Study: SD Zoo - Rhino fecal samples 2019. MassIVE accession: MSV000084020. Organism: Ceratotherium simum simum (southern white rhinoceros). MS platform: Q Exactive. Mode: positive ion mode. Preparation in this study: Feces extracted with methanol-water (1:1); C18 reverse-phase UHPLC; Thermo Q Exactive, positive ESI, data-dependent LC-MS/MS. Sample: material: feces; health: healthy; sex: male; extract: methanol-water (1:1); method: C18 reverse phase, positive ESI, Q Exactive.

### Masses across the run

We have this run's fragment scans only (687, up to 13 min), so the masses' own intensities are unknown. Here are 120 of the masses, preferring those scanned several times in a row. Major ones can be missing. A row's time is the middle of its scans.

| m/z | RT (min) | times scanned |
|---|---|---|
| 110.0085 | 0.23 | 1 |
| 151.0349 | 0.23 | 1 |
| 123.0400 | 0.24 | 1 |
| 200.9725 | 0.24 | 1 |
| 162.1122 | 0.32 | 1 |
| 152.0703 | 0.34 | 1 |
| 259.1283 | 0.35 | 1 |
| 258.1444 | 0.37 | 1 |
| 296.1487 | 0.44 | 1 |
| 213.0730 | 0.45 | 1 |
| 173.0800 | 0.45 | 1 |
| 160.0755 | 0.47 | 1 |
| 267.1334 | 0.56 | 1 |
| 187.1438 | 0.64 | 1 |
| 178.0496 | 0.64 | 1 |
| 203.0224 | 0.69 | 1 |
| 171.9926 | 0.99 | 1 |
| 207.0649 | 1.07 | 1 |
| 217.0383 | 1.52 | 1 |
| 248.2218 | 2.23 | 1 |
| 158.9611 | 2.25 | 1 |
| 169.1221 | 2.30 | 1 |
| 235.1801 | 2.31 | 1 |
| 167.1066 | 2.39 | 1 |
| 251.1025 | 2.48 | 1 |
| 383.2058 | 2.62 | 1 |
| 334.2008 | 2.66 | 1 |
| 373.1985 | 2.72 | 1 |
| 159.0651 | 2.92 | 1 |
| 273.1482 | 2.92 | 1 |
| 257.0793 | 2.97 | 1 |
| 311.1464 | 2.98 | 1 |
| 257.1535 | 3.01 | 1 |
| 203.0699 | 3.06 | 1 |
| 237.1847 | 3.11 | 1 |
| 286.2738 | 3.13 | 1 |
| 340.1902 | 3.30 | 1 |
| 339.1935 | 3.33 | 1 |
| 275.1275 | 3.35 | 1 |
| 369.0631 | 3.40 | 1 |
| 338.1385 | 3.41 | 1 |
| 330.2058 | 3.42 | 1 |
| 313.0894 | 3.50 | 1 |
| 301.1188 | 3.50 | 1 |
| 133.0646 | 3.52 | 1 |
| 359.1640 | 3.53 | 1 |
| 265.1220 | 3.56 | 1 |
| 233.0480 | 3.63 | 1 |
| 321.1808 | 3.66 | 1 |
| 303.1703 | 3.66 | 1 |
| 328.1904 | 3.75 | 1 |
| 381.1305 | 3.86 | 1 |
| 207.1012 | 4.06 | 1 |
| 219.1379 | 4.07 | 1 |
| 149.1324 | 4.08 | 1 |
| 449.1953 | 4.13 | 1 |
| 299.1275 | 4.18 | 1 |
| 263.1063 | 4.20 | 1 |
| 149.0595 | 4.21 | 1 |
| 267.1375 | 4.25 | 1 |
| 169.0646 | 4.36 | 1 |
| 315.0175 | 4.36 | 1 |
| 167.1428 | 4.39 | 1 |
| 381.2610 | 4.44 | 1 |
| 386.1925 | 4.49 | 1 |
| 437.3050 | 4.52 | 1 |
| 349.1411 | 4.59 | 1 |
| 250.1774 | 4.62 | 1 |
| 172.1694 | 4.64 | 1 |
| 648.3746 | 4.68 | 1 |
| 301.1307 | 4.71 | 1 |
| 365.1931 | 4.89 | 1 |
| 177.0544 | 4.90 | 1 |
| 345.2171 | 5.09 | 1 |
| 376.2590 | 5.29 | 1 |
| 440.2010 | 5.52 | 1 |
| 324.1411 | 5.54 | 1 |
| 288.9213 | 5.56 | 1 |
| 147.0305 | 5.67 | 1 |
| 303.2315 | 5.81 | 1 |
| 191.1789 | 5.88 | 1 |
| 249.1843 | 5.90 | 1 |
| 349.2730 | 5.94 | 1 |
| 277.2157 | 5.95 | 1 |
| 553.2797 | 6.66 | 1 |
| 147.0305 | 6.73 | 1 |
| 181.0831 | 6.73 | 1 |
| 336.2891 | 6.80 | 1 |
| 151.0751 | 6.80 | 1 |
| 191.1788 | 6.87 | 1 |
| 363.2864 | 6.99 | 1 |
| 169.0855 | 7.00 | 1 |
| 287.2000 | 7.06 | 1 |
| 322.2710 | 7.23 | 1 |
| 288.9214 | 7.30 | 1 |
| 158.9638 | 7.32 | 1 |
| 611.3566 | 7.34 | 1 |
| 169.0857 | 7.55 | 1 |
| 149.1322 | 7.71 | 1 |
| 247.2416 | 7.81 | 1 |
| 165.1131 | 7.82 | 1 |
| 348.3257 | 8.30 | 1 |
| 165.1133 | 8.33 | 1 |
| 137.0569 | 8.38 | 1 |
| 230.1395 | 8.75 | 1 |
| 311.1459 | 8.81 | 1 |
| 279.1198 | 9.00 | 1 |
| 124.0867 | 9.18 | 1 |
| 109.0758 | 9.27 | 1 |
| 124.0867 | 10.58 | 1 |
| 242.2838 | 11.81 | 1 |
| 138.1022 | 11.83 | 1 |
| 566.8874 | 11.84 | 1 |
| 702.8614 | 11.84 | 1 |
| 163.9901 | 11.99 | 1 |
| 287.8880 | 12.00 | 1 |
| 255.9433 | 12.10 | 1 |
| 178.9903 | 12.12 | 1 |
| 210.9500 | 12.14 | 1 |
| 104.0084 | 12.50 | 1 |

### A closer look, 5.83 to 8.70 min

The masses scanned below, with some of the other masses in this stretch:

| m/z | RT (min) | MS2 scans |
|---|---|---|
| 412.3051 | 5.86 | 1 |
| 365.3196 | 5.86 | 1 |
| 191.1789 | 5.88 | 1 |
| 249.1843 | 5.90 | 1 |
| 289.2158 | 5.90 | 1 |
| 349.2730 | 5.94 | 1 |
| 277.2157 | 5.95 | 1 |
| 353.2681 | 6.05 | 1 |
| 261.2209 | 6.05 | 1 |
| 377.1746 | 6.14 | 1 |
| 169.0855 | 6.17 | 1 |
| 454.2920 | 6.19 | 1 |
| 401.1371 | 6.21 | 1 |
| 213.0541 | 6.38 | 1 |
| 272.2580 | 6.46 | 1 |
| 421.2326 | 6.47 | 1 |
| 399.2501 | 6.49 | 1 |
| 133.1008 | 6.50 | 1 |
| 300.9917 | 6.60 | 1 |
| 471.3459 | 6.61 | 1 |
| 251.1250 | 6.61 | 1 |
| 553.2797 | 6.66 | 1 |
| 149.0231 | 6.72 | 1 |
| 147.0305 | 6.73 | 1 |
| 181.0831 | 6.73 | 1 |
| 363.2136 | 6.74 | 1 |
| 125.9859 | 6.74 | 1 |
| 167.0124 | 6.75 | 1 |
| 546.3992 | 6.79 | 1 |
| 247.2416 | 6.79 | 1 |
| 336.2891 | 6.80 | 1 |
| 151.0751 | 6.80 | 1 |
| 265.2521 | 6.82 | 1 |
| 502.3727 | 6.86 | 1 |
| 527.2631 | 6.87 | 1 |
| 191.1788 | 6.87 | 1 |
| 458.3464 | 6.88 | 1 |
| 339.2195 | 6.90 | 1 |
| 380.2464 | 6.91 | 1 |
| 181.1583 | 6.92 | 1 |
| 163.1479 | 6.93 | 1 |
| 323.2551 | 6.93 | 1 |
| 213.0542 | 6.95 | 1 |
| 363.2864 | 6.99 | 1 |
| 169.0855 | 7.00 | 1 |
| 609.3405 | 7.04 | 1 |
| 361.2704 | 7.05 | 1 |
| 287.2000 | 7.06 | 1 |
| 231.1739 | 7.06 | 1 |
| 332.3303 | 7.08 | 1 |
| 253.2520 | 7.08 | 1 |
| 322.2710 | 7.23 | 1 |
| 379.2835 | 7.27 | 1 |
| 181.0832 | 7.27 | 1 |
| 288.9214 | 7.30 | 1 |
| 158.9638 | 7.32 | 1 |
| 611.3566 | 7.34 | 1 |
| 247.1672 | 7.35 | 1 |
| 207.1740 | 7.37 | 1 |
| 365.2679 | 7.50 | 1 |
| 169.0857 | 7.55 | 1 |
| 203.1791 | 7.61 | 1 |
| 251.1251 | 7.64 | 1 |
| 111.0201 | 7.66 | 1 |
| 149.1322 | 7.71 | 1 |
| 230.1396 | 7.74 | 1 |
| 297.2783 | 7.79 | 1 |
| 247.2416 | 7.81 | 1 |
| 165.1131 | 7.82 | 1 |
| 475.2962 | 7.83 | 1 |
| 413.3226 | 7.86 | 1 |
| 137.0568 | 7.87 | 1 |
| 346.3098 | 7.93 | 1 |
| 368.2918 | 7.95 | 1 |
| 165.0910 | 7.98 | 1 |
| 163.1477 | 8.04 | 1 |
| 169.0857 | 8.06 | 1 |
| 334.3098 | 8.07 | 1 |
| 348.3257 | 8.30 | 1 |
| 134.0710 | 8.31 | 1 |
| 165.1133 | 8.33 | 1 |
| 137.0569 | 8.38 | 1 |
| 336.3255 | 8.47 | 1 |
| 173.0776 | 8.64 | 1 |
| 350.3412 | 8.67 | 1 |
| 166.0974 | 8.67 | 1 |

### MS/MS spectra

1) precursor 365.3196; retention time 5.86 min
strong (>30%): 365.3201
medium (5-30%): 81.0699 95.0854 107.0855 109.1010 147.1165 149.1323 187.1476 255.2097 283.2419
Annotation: Assigned product ions: 283.2419 C21H31+, 255.2097 C19H27+, 109.1010 C8H13+, 107.0855 C8H11+, 95.0854 C7H11+, 81.0699 C6H9+. Tentative composition C27H41+.

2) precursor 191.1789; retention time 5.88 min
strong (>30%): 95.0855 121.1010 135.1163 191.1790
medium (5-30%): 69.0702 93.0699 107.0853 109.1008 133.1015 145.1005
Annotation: Fragment formulas: 135.1163 C10H15+, 121.1010 C9H13+, 109.1008 C8H13+, 107.0853 C8H11+, 95.0855 C7H11+, 93.0699 C7H9+. Ion formula C14H23+; adduct and structure open.

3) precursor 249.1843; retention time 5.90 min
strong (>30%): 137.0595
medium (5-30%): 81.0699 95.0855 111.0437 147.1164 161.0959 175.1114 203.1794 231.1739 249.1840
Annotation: Peaks explained: 203.1794 C15H23+, 137.0595 C8H9O2+, 81.0699 C6H9+. Ion formula C16H25O2+; adduct and structure open.

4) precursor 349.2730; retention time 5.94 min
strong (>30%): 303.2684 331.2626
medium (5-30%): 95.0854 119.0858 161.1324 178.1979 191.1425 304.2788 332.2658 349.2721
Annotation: Ion formula C22H37O3+; adduct and structure open.

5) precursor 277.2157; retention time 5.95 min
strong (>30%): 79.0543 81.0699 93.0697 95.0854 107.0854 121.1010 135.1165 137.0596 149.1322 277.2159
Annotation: Lipid FA 18:3;O (C18H30O3, [M+H-H2O]+), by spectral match. The places of the oxygens and of any double bond are not determined. Class: fatty acid.

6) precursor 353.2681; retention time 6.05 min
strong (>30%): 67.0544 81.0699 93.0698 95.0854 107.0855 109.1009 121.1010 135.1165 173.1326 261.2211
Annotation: Assigned ions: 261.2211 C18H29O+, 95.0854 C7H11+, 81.0699 C6H9+. A weak lead: MG 18:3, C21H36O4, [M+H]+.

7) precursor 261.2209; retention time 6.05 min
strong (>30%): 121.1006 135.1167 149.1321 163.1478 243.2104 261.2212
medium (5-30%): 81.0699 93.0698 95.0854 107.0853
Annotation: Fragments: 243.2104 C18H27+, 163.1478 C12H19+, 149.1321 C11H17+, 135.1167 C10H15+, 121.1006 C9H13+, 81.0699 C6H9+. Ion formula C18H29O+; adduct and structure open. Class: Fatty Acyls.

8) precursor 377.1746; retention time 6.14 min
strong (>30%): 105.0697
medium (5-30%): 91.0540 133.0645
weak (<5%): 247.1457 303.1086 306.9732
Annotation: Tentative formulas, best first: C24H25O4+ 0.77. The first would be C24H24O4 as [M+H]+. Under C24H25O4+: assigned ions: 133.0645 C9H9O+, 105.0697 C8H9+, 91.0540 C7H7+.

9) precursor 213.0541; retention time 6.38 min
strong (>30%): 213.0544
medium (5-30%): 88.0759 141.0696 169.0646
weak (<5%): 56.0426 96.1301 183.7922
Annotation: Precursor loses CO2 to 169.0646. Tentatively urolithin B, O=c1oc2cc(O)ccc2c2ccccc12 (C13H8O3, [M+H]+). The call may need more than this one scan.
Chance of each structure for C13H8O3 [M+H]+: urolithin B, O=c1oc2cc(O)ccc2c2ccccc12 57%; other 43%

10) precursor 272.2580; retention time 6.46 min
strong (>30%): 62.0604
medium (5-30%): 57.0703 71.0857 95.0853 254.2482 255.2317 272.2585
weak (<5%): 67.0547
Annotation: Fragments: 95.0853 C7H11+, 71.0857 C5H11+, 62.0604 C2H8NO+, 57.0703 C4H9+. Level 2: Myristoyl Ethanolamide | C16H33NO2 | [M+H]+ | C(CCCCCCCCC)CCCC(=O)NCCO Chain isomers are possible. Belongs to Organonitrogen compounds.

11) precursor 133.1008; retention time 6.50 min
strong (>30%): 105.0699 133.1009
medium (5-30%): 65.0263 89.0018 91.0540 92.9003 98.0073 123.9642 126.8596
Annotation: Precursor loses C2H4 to 105.0699, C3H6 to 91.0540. Assigned ions: 105.0699 C8H9+, 91.0540 C7H7+. Ion formula C10H13+; adduct and structure open.

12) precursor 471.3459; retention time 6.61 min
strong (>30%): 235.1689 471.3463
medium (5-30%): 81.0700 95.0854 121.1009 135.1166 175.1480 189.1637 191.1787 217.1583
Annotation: Peaks explained: 235.1689 C15H23O2+, 189.1637 C14H21+. Tentative: enoxolone (C30H46O4, [M+H]+), CC1(C(=O)O)CCC2(C)CCC3(C)C(=CC(=O)C4C5(C)CCC(O)C(C)(C)C5CCC43C)C2C1, or a close isomer. Alternative with the same formula: CC1(C(=O)O)CCC2(C)CCC3(C)C(=C2C1)CC(=O)C1C2(C)CCC(O)C(C)(C)C2CCC13C. Class: Lipids and lipid-like molecules > Prenol lipids.

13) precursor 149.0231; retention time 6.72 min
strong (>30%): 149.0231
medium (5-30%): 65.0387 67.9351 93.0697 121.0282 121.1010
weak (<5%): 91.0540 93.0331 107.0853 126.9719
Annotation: Precursor loses CO to 121.0282. Assigned product ions: 121.0282 C7H5O2+, 65.0387 C5H5+. Ion formula C8H5O3+; adduct and structure open.

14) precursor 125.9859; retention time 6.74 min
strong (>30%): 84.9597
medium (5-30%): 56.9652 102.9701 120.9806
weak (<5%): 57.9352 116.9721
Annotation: Reads as calcium adduct ion (CaC3H4NO2+).

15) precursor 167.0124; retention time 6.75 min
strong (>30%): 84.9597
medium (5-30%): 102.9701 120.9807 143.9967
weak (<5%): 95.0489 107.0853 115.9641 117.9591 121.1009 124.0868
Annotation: Reads as inorganic or metal-containing ion.

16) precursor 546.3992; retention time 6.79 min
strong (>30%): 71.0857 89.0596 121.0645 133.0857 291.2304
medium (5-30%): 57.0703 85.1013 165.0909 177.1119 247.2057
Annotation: Fragments: 121.0645 C8H9O+, 71.0857 C5H11+. Likely formula C29H52O8 ([M+NH4]+, ion C29H56NO8+). Class: Phenol ethers.
Chance of each structure for C29H52O8 [M+NH4]+: CCCCCCCCCc1ccc(OCCOCCOCCOCCOCCOCCOCCO)cc1 49%; CCCCCCC(C)(C)c1ccc(OCCOCCOCCOCCOCCOCCOCCO)cc1 6%; CCC(C)CCC(CC)c1ccc(OCCOCCOCCOCCOCCOCCOCCO)cc1 5%; CC(C)CCCCCCc1ccc(OCCOCCOCCOCCOCCOCCOCCO)cc1 3%; other 37%

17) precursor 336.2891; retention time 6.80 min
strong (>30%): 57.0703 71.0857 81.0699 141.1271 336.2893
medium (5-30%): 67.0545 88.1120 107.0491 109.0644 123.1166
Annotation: Fragments: 141.1271 C9H17O+, 81.0699 C6H9+, 71.0857 C5H11+, 57.0703 C4H9+. Ion formula C21H38NO2+; adduct and structure open.

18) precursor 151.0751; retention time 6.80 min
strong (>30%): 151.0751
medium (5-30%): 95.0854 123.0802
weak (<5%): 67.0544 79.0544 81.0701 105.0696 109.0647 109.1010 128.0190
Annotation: Ion formula C9H11O2+; adduct and structure open.

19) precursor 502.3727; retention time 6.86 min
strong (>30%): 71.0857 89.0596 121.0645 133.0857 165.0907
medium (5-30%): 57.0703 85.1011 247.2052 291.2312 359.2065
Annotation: Assigned product ions: 359.2065 C18H31O7+, 247.2052 C17H27O+, 165.0907 C10H13O2+, 121.0645 C8H9O+, 85.1011 C6H13+, 71.0857 C5H11+. Ion formula C27H52NO7+; adduct and structure open. Class: Benzene and substituted derivatives.

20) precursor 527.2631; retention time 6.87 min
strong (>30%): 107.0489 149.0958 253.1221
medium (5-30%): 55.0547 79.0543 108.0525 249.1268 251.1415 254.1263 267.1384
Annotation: By mass alone: 149.0958 C10H13O+, 107.0489 C7H7O+, 79.0543 C6H7+, 55.0547 C4H7+.

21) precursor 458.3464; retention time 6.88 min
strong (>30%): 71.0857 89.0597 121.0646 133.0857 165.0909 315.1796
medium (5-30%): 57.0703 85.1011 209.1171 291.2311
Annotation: Peaks explained: 315.1796 C16H27O6+, 121.0646 C8H9O+. Likely formula C25H44O6 ([M+NH4]+, ion C25H48NO6+). Class: Benzene and substituted derivatives.
Chance of each structure for C25H44O6 [M+NH4]+: CCCCCCC(C)(C)c1ccc(OCCOCCOCCOCCOCCO)cc1 28%; CCCCCCCCCc1ccc(OCCOCCOCCOCCOCCO)cc1 14%; other 58%

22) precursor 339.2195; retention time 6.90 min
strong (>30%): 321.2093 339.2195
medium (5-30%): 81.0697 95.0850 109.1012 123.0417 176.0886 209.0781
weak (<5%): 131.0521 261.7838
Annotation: Precursor loses H2O to 321.2093. By mass alone: 109.1012 C8H13+, 95.0850 C7H11+, 81.0697 C6H9+. Tentative formulas, best first: C16H35O5S+ 0.12.

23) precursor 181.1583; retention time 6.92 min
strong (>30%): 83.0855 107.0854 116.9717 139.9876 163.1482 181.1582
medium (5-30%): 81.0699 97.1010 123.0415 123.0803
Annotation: Precursor loses H2O to 163.1482. Ion formula C12H21O+; adduct and structure open.

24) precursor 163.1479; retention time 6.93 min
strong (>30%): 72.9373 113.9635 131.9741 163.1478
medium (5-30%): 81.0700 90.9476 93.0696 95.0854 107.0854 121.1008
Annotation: Precursor loses C3H6 to 121.1008, C4H8 to 107.0854, C5H8 to 95.0854. Ion formula C12H19+; adduct and structure open. A better scan would help confirm this. Much of the strong signal is not assigned to this ion.

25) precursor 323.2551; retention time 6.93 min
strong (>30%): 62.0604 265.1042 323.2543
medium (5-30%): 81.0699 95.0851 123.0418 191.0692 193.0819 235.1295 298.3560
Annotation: By mass alone: 95.0851 C7H11+, 81.0699 C6H9+, 62.0604 C2H8NO+.

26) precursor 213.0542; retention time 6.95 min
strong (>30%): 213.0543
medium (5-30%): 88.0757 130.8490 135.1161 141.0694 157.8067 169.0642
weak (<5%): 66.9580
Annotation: Precursor loses CO2 to 169.0642. Tentatively urolithin B, O=c1oc2cc(O)ccc2c2ccccc12 (C13H8O3, [M+H]+). The call may need more than this one scan.
Chance of each structure for C13H8O3 [M+H]+: urolithin B, O=c1oc2cc(O)ccc2c2ccccc12 59%; other 41%

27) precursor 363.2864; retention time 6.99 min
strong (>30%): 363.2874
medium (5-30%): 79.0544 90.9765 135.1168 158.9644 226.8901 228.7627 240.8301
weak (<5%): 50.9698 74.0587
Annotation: By mass alone: 135.1168 C10H15+, 79.0544 C6H7+.

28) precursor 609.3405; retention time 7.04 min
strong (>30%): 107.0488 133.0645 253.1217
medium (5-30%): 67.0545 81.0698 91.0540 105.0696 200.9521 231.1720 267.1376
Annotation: Peaks explained: 253.1217 C17H17O2+, 133.0645 C9H9O+, 107.0488 C7H7O+, 81.0698 C6H9+. Tentative composition C36H49O8+.

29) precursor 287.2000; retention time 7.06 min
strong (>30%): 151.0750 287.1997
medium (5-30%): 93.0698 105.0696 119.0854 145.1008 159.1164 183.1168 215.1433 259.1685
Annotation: Assigned ions: 259.1685 C17H23O2+, 151.0750 C9H11O2+, 105.0696 C8H9+, 93.0698 C7H9+. Ion formula C19H27O2+; adduct and structure open.

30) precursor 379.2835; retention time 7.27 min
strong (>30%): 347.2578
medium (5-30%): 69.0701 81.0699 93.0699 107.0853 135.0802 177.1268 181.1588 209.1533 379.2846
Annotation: Fragment formulas: 347.2578 C22H35O3+, 69.0701 C5H9+. Ion formula C23H39O4+; adduct and structure open.

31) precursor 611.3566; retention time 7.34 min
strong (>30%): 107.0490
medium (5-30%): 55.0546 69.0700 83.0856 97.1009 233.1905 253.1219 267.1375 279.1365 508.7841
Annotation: Fragment formulas: 253.1219 C17H17O2+, 233.1905 C16H25O+, 107.0490 C7H7O+. Tentative composition C36H51O8+.

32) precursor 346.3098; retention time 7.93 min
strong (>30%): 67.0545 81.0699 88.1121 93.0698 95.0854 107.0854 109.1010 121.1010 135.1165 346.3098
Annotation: Fragments: 95.0854 C7H11+, 81.0699 C6H9+, 67.0545 C5H7+. Likely formula C23H39NO ([M+H]+, ion C23H40NO+).
Chance of each structure for C23H39NO [M+H]+: N-pentyloctadeca-6,9,12,15-tetraenamide, CCC=CCC=CCC=CCC=CCCCCC(=O)NCCCCC 50%; other 50%

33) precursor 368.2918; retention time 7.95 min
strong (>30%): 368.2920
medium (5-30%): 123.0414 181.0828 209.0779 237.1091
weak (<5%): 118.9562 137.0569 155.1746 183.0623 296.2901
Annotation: Comes out with scan 32, and together they fit one molecule, C23H39NO, as [M+H]+ there and [M+Na]+ here. That would make the ion C23H39NNaO+.

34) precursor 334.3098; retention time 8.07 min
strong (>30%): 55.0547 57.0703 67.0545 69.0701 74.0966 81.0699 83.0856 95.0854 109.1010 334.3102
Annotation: Fragment formulas: 95.0854 C7H11+, 81.0699 C6H9+, 57.0703 C4H9+. Ion formula C22H40NO+; adduct and structure open. Class: Fatty Acyls.

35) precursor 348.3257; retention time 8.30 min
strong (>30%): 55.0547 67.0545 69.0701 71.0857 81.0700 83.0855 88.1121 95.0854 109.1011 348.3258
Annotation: Assigned ions: 95.0854 C7H11+, 88.1121 C5H14N+, 81.0700 C6H9+, 69.0701 C5H9+. Ion formula C23H42NO+; adduct and structure open. Class: Fatty Acyls.

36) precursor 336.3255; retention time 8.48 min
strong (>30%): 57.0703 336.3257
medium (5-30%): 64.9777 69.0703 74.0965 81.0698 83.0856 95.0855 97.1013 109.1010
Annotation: Peaks explained: 97.1013 C7H13+, 95.0855 C7H11+, 83.0856 C6H11+, 81.0698 C6H9+, 69.0703 C5H9+, 57.0703 C4H9+. Probably FA 18:2 amide of isobutylamine, C22H41NO, as [M+H]+.

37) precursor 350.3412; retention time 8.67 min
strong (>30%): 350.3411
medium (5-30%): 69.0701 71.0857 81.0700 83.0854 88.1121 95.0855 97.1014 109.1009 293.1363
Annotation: Assigned product ions: 97.1014 C7H13+, 95.0855 C7H11+, 83.0854 C6H11+, 81.0700 C6H9+, 71.0857 C5H11+, 69.0701 C5H9+. Likely formula C23H43NO ([M+H]+, ion C23H44NO+).

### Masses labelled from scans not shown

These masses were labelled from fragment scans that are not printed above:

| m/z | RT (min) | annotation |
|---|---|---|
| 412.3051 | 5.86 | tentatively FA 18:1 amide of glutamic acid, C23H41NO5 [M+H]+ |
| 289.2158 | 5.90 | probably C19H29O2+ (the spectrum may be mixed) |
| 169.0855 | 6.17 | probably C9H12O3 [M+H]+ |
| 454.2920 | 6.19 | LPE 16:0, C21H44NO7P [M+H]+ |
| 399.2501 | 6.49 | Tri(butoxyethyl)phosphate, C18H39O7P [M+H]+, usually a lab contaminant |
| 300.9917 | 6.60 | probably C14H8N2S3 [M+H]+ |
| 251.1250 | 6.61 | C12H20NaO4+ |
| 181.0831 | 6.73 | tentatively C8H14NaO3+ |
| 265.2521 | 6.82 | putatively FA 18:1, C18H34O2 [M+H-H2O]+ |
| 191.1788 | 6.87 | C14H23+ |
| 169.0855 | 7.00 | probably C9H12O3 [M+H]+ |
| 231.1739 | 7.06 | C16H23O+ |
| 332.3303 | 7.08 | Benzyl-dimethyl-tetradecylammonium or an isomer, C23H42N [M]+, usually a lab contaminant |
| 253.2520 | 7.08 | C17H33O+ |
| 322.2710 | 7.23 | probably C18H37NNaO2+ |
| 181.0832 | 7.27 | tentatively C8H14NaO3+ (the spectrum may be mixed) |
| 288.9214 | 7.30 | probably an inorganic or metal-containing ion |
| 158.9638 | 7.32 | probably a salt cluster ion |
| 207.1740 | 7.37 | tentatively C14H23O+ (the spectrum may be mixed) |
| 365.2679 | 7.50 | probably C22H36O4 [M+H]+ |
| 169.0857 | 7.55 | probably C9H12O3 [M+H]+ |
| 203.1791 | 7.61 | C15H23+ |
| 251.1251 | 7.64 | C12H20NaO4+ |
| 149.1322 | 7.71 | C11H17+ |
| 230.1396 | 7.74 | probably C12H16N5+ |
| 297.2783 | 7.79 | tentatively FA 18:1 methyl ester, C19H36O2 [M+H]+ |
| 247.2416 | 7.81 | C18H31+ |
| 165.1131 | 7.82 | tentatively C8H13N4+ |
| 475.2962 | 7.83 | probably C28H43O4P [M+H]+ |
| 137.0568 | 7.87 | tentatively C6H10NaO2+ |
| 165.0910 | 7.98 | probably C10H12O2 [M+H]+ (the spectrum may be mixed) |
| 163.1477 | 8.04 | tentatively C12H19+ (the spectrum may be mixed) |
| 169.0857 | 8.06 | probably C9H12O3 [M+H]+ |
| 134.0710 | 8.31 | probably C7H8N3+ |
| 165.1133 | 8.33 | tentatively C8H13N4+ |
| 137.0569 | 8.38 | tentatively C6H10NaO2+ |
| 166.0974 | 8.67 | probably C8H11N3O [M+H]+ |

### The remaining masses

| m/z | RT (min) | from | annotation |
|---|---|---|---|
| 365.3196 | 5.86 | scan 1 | tentatively C27H41+ |
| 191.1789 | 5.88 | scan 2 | C14H23+ |
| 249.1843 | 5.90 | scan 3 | C16H25O2+ |
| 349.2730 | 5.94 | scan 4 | C22H37O3+ |
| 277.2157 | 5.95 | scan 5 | putatively FA 18:3;O, C18H30O3 [M+H-H2O]+ |
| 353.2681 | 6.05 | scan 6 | tentatively MG 18:3, C21H36O4 [M+H]+ |
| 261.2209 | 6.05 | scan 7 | C18H29O+ |
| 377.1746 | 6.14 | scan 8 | not assigned |
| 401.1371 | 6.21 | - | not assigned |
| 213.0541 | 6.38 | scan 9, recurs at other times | tentatively urolithin B, C13H8O3 [M+H]+ (perhaps background, or a peak's tail) |
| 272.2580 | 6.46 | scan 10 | putatively Myristoyl Ethanolamide or an isomer, C16H33NO2 [M+H]+ |
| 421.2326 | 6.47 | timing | probably [M+Na]+ of the molecule that gives 399.2501 (Tri(butoxyethyl)phosphate), usually a lab contaminant |
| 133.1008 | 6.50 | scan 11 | probably C10H13+ |
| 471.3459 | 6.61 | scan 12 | tentatively enoxolone or an isomer, C30H46O4 [M+H]+ |
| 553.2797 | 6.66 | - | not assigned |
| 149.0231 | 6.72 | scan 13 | probably C8H5O3+ |
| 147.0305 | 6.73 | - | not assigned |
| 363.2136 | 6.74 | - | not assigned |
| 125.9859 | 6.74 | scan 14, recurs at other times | probably a calcium adduct ion (perhaps background, or a peak's tail) |
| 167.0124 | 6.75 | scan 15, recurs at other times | probably an inorganic or metal-containing ion (perhaps background, or a peak's tail) |
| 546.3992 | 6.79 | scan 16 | probably C29H52O8 [M+NH4]+ |
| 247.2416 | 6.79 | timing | probably [M+H-2H2O]+ of the molecule that gives 265.2521 (putatively FA 18:1) |
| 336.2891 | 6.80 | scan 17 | C21H38NO2+ |
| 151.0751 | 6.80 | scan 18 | C9H11O2+ |
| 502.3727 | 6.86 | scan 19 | C27H52NO7+ |
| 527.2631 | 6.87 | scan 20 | not assigned |
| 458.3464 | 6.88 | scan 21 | probably C25H44O6 [M+NH4]+ |
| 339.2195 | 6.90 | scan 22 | not assigned |
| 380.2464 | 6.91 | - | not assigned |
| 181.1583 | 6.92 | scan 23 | C12H21O+ |
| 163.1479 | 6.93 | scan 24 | probably C12H19+ (the spectrum may be mixed) |
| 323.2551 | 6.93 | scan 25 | not assigned |
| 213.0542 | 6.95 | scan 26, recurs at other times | tentatively urolithin B, C13H8O3 [M+H]+ (perhaps background, or a peak's tail) |
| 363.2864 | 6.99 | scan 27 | not assigned |
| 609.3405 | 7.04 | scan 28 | tentatively C36H49O8+ |
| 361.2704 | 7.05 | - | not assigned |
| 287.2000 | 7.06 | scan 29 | C19H27O2+ |
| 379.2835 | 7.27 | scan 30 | C23H39O4+ |
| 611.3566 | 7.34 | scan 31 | tentatively C36H51O8+ |
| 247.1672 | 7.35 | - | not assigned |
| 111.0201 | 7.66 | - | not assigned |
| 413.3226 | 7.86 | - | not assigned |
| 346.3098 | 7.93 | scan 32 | probably C23H39NO [M+H]+ |
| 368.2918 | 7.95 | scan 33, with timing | probably [M+Na]+ of the molecule that gives 346.3098 (C23H39NO) |
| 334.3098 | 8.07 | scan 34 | C22H40NO+ |
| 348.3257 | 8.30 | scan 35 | C23H42NO+ |
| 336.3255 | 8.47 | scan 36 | likely FA 18:2 amide of isobutylamine, C22H41NO [M+H]+ |
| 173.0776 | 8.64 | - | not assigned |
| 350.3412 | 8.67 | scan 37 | probably C23H43NO [M+H]+ |

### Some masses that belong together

- At 6.49 min, 2 masses probably come from one molecule, Tri(butoxyethyl)phosphate (C18H39O7P), usually a lab contaminant: 399.2501 [M+H]+ and 421.2326 [M+Na]+.
- At 6.82 min, 2 masses probably come from one molecule, putatively FA 18:1 (C18H34O2): 265.2521 [M+H-H2O]+ and 247.2416 [M+H-2H2O]+.
- At 7.93 min, 2 masses probably come from one molecule, C23H39NO: 346.3098 [M+H]+ and 368.2918 [M+Na]+.